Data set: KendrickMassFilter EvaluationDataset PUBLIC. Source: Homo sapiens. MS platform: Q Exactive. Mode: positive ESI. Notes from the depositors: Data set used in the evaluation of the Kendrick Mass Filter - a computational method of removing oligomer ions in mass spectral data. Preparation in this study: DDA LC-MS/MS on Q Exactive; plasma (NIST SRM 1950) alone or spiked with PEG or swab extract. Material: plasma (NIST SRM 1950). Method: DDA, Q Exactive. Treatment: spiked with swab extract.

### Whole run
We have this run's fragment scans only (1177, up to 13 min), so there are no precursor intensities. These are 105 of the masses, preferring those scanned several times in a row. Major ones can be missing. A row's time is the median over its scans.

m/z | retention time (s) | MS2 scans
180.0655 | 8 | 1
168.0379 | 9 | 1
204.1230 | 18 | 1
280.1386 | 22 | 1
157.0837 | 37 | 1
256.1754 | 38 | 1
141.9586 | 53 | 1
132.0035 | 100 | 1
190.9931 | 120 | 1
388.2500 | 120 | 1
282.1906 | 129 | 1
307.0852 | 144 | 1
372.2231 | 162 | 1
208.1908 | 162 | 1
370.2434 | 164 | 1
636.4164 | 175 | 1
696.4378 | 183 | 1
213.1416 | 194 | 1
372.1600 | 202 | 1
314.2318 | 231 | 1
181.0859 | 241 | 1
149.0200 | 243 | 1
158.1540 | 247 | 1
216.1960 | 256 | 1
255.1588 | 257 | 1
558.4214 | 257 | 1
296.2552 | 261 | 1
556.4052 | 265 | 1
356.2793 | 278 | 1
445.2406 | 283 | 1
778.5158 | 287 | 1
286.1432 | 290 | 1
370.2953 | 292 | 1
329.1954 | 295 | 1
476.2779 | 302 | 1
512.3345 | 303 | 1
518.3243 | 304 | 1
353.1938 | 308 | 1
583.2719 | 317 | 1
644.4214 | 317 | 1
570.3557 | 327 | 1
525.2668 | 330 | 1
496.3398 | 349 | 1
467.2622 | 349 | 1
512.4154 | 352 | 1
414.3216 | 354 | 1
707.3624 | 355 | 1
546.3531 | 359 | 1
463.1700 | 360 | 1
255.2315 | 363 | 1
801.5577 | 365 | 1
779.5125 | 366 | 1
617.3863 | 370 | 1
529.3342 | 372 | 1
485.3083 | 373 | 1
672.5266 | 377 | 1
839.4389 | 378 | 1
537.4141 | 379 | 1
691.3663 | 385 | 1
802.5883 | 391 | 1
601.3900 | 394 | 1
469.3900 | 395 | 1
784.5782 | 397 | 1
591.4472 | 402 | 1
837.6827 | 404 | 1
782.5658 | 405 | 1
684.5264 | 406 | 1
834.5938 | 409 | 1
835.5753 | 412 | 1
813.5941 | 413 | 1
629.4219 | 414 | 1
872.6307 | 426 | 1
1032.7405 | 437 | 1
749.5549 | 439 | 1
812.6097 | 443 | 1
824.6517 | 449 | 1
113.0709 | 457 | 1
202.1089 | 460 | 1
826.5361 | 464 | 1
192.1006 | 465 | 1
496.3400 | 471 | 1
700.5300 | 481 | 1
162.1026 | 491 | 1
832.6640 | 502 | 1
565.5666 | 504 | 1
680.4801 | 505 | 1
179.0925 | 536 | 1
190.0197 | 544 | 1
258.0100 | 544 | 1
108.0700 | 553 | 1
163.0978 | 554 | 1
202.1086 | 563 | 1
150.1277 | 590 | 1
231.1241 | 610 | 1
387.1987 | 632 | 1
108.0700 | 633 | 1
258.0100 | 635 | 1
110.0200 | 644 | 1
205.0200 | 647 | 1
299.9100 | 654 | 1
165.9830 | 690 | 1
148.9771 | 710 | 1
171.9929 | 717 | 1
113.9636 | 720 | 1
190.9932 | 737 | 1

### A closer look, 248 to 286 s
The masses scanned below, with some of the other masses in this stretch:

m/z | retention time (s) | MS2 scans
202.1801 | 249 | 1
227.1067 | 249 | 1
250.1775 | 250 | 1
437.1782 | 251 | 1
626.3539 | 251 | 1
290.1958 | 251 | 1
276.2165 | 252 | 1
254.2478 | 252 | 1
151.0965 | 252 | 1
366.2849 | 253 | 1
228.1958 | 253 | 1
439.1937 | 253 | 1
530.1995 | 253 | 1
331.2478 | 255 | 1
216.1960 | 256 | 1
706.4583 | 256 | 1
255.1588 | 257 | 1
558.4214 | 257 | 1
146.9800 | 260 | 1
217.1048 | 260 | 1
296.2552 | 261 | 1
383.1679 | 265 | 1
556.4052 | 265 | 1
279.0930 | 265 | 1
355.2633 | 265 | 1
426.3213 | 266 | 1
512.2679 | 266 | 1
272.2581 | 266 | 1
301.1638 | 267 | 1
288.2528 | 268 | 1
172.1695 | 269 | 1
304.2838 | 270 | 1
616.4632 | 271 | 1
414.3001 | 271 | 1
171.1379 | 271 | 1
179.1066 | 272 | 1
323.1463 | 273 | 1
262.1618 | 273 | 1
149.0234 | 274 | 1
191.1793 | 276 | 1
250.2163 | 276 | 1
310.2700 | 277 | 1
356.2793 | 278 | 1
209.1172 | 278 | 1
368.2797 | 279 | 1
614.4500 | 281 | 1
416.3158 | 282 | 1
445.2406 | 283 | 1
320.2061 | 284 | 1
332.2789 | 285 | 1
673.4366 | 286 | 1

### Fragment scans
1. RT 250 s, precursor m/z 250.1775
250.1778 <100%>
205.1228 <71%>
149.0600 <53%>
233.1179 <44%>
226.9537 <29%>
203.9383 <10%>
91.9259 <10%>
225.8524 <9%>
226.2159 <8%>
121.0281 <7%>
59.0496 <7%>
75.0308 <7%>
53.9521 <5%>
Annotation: Composition C13H25NNaO2+; not identified further. This ion alone may not settle the call. Much of the strong signal is not assigned to this ion.

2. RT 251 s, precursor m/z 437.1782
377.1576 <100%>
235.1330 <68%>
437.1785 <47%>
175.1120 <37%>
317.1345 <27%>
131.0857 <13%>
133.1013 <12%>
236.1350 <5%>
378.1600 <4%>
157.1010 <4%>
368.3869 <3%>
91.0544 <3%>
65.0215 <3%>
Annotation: C20H30NaO9+; most likely C20H30O9 as [M+Na]+. No structure assigned. Likely class: Carboxylic acids and derivatives.
Annotated peaks: 131.0857 C10H11+; 133.1013 C10H13+; 157.1010 C12H13+; 175.1120 C12H15O+; 235.1330 C14H19O3+; 377.1576 C18H26NaO7+ (loss of C2H4O2); 437.1785 C20H30NaO9+ precursor
Ranked candidates for C20H30O9 [M+Na]+: C=C(CCOC(C)=O)CC1CC(OC(C)=O)C(OC(C)=O)C(CCOC(C)=O)O1: 11%; CC(=O)OC(C)CC(CC(CC1CC2CC(CC(=O)O2)O1)OC(C)=O)OC(C)=O (in silico): 9%; CC(=O)OC(C)CC(CC(CC1CC(OC(C)=O)C=CO1)OC(C)=O)OC(C)=O (in silico): 5%; C=CC(CC(COC(C)=O)OC(C)=O)OC(C=C)CC(COC(C)=O)OC(C)=O: 4%; none of these: 71%

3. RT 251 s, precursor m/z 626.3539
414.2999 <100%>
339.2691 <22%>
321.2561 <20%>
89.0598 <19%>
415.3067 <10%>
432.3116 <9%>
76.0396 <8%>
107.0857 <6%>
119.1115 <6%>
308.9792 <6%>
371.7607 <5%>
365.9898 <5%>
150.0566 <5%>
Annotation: C32H52NO11+; most likely C32H51NO11 as [M+H]+. No structure assigned. Likely class: Steroids and steroid derivatives.
Annotated peaks: 76.0396 C2H6NO2+; 89.0598 C4H9O2+; 107.0857 C8H11+; 339.2691 C24H35O+; 414.2999 C26H40NO3+; 415.3067 C23H43O6+; 432.3116 C26H42NO4+
Ranked candidates for C32H51NO11 [M+H]+: Glycochenodeoxycholic acid 3-glucuronide, CC(CCC(=O)NCC(=O)O)C1CCC2C3C(O)CC4CC(OC5OC(C(=O)O)C(O)C(O)C5O)CCC4(C)C3CCC12C: 24%; CC(CCC(=O)NCC(=O)O)C1CCC2C3CCC4CC(OC5OC(C(=O)O)C(O)C(O)C5O)CCC4(C)C3CC(O)C12C (in silico): 11%; none of these: 65%

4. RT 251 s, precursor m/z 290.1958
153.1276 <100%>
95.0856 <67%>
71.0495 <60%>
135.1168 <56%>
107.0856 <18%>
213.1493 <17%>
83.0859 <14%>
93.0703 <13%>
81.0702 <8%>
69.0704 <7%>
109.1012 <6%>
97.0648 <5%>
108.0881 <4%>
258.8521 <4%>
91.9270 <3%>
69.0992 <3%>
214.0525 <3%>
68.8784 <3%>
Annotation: Ion formula probably C14H28NO5+.
Annotated peaks: 69.0704 C5H9+; 71.0495 C4H7O+; 81.0702 C6H9+; 83.0859 C6H11+; 93.0703 C7H9+; 95.0856 C7H11+; 97.0648 C6H9O+; 107.0856 C8H11+; 109.1012 C8H13+; 135.1168 C10H15+; 153.1276 C10H17O+; 213.1493 C12H21O3+ (loss of C2H7NO2)

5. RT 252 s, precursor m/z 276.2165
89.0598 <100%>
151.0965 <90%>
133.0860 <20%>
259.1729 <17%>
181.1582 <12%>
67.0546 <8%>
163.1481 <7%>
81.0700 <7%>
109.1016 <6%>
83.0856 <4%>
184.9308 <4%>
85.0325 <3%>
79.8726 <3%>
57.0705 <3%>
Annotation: Ion formula probably C14H30NO4+.
Annotated peaks: 67.0546 C5H7+; 81.0700 C6H9+; 83.0856 C6H11+; 109.1016 C8H13+; 151.0965 C6H15O4+; 163.1481 C12H19+; 181.1582 C12H21O+
Ranked candidates for C14H26O4 [M+NH4]+: 2-[2-(2-octa-2,7-dienoxyethoxy)ethoxy]ethanol, C=CCCCC=CCOCCOCCOCCO: 17%; none of these: 83%

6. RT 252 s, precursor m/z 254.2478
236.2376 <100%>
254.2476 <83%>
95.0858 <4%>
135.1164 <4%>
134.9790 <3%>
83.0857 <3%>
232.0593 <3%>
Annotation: Composition C16H32NO+; not identified further.
Annotated peaks: 236.2376 C16H30N+ (loss of H2O); 254.2476 C16H32NO+ precursor

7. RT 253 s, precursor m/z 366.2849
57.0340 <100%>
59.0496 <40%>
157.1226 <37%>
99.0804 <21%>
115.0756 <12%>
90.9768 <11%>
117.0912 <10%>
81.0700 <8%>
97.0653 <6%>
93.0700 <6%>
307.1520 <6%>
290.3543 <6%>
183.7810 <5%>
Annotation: C18H40NO6+; most likely C18H36O6 as [M+NH4]+. No structure assigned.
Annotated peaks: 57.0340 C3H5O+; 59.0496 C3H7O+; 81.0700 C6H9+; 93.0700 C7H9+; 97.0653 C6H9O+; 99.0804 C6H11O+; 115.0756 C6H11O2+; 117.0912 C6H13O2+; 157.1226 C9H17O2+
Ranked candidates for C18H36O6 [M+NH4]+: C=CCOCC(C)OCC(C)OCC(C)OCC(C)OCC(C)O: 38%; C=CCOC(C)COC(C)COC(C)COC(C)COC(C)CO: 17%; CC1COC(C)COC(C)COC(C)COC(C)COC(C)CO1: 16%; none of these: 29%

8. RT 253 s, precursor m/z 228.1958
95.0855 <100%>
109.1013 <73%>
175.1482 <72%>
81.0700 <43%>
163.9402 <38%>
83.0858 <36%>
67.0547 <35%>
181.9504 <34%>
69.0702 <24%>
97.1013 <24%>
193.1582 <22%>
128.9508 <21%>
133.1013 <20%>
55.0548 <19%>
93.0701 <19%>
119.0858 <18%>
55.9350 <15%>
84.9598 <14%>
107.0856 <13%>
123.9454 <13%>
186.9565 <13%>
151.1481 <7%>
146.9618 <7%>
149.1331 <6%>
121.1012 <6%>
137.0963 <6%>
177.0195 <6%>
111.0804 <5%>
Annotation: Composition C13H26NO2+; not identified further.
Annotated peaks: 55.0548 C4H7+; 67.0547 C5H7+; 69.0702 C5H9+; 81.0700 C6H9+; 83.0858 C6H11+; 93.0701 C7H9+; 95.0855 C7H11+; 97.1013 C7H13+; 107.0856 C8H11+; 109.1013 C8H13+; 111.0804 C7H11O+; 119.0858 C9H11+; 121.1012 C9H13+; 133.1013 C10H13+; 149.1331 C11H17+; 151.1481 C11H19+ (loss of C2H7NO2); 175.1482 C13H19+ (loss of 2 H2O + NH3); 193.1582 C13H21O+ (loss of H2O + NH3)

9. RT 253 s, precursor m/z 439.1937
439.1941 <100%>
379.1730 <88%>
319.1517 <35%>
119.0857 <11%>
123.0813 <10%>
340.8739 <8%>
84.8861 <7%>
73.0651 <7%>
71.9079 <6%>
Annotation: C20H32NaO9+; most likely C20H32O9 as [M+Na]+. No structure assigned.
Annotated peaks: 73.0651 C4H9O+; 119.0857 C9H11+; 123.0813 C8H11O+; 319.1517 C16H24NaO5+; 379.1730 C18H28NaO7+ (loss of C2H4O2); 439.1941 C20H32NaO9+ precursor
Ranked candidates for C20H32O9 [M+Na]+: CC(=O)OC(C)C1OC2(CCCC2)OC(C(OC(C)=O)C(C)(C)O)C1OC(C)=O: 6%; CCCCC(OC(C)=O)C(OC(C)=O)C(OC(C)=O)C(CCCC=O)OC(C)=O: 4%; none of these: 90%

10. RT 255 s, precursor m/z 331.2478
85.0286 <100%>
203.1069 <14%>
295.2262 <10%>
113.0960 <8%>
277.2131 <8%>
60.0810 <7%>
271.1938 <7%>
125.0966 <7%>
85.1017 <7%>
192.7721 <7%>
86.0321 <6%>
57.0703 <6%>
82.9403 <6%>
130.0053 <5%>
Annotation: C18H35O5+; most likely C18H34O5 as [M+H]+. No structure assigned.
Annotated peaks: 57.0703 C4H9+; 85.0286 C4H5O2+; 85.1017 C6H13+; 113.0960 C7H13O+; 125.0966 C8H13O+; 295.2262 C18H31O3+ (loss of 2 H2O)

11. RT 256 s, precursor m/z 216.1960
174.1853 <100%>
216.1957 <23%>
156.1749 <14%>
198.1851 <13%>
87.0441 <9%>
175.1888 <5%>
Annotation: C12H26NO2+; most likely C12H25NO2 as [M+H]+. No structure assigned. Likely class: Carboxylic acids and derivatives.
Annotated peaks: 87.0441 C4H7O2+; 156.1749 C10H22N+ (loss of C2H4O2); 174.1853 C10H24NO+ (loss of C2H2O); 198.1851 C12H24NO+ (loss of H2O); 216.1957 C12H26NO2+ precursor
Ranked candidates for C12H25NO2 [M+H]+: CCCCCCCCN(CCO)C(C)=O (in silico): 20%; none of these: 80%

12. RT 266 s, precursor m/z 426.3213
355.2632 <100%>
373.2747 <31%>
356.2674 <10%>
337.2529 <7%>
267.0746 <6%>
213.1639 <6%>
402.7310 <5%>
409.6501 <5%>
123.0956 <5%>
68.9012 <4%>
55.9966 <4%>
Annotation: [M+NH4]+ of C24H40O5; best candidate, uncertain: cholic acid, CC(CCC(=O)O)C1CCC2C3C(O)CC4CC(O)CCC4(C)C3CC(O)C12C. Likely class: Steroids and steroid derivatives.
Annotated peaks: 213.1639 C16H21+; 337.2529 C24H33O+; 355.2632 C24H35O2+; 373.2747 C24H37O3+ (loss of 2 H2O + NH3)
Ranked candidates for C24H40O5 [M+NH4]+: cholic acid, CC(CCC(=O)O)C1CCC2C3C(O)CC4CC(O)CCC4(C)C3CC(O)C12C: 62%; avicholic acid, CC(CCC(=O)O)C1C(O)CC2C3C(O)CC4CC(O)CCC4(C)C3CCC21C: 4%; none of these: 34%

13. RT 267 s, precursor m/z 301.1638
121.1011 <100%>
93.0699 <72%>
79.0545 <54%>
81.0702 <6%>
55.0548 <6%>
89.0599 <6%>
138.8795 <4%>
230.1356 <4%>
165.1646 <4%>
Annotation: C15H25O6+; most likely C15H24O6 as [M+H]+. No structure assigned.
Annotated peaks: 55.0548 C4H7+; 79.0545 C6H7+; 81.0702 C6H9+; 89.0599 C4H9O2+; 93.0699 C7H9+; 121.1011 C9H13+

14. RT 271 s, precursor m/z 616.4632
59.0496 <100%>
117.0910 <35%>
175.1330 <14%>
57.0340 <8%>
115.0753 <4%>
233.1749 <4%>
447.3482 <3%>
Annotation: [M+NH4]+ of C30H62O11, probably PPG (10), CC(O)COC(C)COC(C)COC(C)COC(C)COC(C)COC(C)COC(C)COC(C)COC(C)CO. Likely class: Organooxygen compounds.
Annotated peaks: 57.0340 C3H5O+; 59.0496 C3H7O+; 115.0753 C6H11O2+; 117.0910 C6H13O2+; 175.1330 C9H19O3+
Ranked candidates for C30H62O11 [M+NH4]+: PPG (10), CC(O)COC(C)COC(C)COC(C)COC(C)COC(C)COC(C)COC(C)COC(C)COC(C)CO: 81%; CC(O)COC(C)COC(C)COC(C)COC(C)COCC(C)OCC(C)OCC(C)OCC(C)OCC(C)O: 6%; none of these: 13%

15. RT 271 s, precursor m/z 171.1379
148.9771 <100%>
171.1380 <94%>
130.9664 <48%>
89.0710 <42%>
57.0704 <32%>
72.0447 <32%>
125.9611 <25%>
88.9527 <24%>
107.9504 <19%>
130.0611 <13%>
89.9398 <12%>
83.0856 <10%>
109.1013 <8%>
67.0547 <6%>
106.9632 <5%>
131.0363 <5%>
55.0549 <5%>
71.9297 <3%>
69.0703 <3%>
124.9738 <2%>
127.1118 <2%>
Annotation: Ion formula probably C10H19O2+. The call may need more than this one scan. Much of the strong signal is not assigned to this ion.

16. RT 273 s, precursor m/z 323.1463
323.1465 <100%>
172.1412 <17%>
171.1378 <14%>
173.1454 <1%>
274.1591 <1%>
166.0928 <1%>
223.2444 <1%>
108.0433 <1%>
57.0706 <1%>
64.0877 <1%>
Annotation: Ion formula probably C15H24NaO6+. This ion alone may not settle the call.

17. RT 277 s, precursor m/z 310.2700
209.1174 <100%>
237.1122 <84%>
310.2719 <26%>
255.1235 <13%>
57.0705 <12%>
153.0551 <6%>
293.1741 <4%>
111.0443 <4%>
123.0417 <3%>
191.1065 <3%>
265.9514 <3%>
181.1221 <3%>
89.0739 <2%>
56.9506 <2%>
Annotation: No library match. No formula scored well. By mass alone: 57.0705 C4H9+.

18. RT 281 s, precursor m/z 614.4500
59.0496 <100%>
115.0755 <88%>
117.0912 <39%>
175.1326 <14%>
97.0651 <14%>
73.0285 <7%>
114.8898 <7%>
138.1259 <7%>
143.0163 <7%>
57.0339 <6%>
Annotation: C30H64NO11+; most likely C30H60O11 as [M+NH4]+. No structure assigned. Likely class: Organooxygen compounds.
Annotated peaks: 57.0339 C3H5O+; 59.0496 C3H7O+; 73.0285 C3H5O2+; 97.0651 C6H9O+; 115.0755 C6H11O2+; 117.0912 C6H13O2+; 175.1326 C9H19O3+
Ranked candidates for C30H60O11 [M+NH4]+: CC(O)COC(C)COC(C)COC(C)COC(C)COC(C)COC(C)COC(C)COC(C)COCC1CO1 (in silico): 16%; CC(CO)OCC(C)OCC(C)OCC(C)OCC(C)OCC(C)OCC(C)OCC(C)OCC(C)OCC1CO1 (in silico): 6%; none of these: 78%

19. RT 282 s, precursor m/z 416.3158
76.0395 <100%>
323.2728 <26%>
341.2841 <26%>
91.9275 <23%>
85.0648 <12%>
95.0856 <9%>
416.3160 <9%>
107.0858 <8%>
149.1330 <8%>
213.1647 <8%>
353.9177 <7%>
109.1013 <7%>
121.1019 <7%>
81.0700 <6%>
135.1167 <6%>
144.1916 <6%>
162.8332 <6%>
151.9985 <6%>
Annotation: Composition C26H42NO3+; not identified further. Likely class: Steroids and steroid derivatives.
Annotated peaks: 76.0395 C2H6NO2+; 81.0700 C6H9+; 85.0648 C5H9O+; 95.0856 C7H11+; 107.0858 C8H11+; 109.1013 C8H13+; 121.1019 C9H13+; 135.1167 C10H15+; 149.1330 C11H17+; 213.1647 C16H21+; 323.2728 C24H35+ (loss of C2H7NO3); 341.2841 C24H37O+ (loss of C2H5NO2); 416.3160 C26H42NO3+ precursor

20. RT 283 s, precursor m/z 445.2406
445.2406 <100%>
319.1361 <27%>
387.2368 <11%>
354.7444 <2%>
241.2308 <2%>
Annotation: Ion formula probably C20H38NaO9+.
Annotated peaks: 319.1361 C12H24NaO8+; 445.2406 C20H38NaO9+ precursor

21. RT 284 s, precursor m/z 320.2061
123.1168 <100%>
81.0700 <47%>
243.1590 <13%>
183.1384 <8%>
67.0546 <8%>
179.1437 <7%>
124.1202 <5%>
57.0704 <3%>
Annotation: C15H30NO6+; most likely C15H26O6 as [M+NH4]+. No structure assigned.
Annotated peaks: 67.0546 C5H7+; 81.0700 C6H9+; 123.1168 C9H15+; 179.1437 C12H19O+; 183.1384 C11H19O2+; 243.1590 C13H23O4+ (loss of C2H7NO2)
Ranked candidates for C15H26O6 [M+NH4]+: 2,2-bis(acetyloxymethyl)heptyl acetate, CCCCCC(COC(C)=O)(COC(C)=O)COC(C)=O: 32%; (6,7-diacetyloxy-5-ethylheptyl) acetate, CCC(CCCCOC(C)=O)C(COC(C)=O)OC(C)=O: 4%; CCCCCCC(OC(C)=O)C(COC(C)=O)OC(C)=O (in silico): 4%; none of these: 60%

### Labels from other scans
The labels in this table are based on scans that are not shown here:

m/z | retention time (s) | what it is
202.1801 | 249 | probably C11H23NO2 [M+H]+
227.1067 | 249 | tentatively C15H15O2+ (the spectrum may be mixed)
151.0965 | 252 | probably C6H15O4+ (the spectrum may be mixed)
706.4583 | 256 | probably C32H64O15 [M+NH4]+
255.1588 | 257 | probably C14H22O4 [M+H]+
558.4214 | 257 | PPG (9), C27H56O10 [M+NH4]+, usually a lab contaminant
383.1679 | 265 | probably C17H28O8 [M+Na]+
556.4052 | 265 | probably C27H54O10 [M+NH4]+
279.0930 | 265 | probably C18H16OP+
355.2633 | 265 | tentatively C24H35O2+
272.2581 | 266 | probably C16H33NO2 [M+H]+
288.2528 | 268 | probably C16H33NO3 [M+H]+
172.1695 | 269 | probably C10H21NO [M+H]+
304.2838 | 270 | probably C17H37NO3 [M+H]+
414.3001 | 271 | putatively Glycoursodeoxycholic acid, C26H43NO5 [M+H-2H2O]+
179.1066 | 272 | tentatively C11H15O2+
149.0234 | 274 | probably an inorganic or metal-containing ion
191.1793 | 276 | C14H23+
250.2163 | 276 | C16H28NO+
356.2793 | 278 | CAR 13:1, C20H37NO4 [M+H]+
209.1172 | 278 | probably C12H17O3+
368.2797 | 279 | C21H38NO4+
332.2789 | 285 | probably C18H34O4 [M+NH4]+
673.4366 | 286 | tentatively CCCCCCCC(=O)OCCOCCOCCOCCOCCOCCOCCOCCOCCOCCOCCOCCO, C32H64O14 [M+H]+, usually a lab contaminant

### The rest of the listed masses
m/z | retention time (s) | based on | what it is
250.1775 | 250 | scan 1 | probably C13H25NNaO2+ (the spectrum may be mixed)
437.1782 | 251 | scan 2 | probably C20H30O9 [M+Na]+
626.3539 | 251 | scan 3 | probably C32H51NO11 [M+H]+
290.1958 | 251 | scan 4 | tentatively C14H28NO5+
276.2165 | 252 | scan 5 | tentatively C14H30NO4+
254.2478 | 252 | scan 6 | C16H32NO+
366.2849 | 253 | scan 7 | probably C18H36O6 [M+NH4]+
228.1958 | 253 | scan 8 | C13H26NO2+
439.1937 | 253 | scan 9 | probably C20H32O9 [M+Na]+
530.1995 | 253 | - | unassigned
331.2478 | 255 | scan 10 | probably C18H34O5 [M+H]+
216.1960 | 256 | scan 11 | probably C12H25NO2 [M+H]+
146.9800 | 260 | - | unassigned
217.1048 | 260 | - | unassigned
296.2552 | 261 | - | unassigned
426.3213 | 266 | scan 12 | tentatively cholic acid, C24H40O5 [M+NH4]+
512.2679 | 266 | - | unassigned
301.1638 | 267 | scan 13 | probably C15H24O6 [M+H]+
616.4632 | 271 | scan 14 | likely PPG (10), C30H62O11 [M+NH4]+, usually a lab contaminant
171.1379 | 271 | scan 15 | tentatively C10H19O2+ (the spectrum may be mixed)
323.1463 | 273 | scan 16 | tentatively C15H24NaO6+
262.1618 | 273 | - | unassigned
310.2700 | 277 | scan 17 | unassigned
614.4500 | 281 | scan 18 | probably C30H60O11 [M+NH4]+
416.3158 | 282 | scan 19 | C26H42NO3+
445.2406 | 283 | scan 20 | tentatively C20H38NaO9+
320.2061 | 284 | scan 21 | probably C15H26O6 [M+NH4]+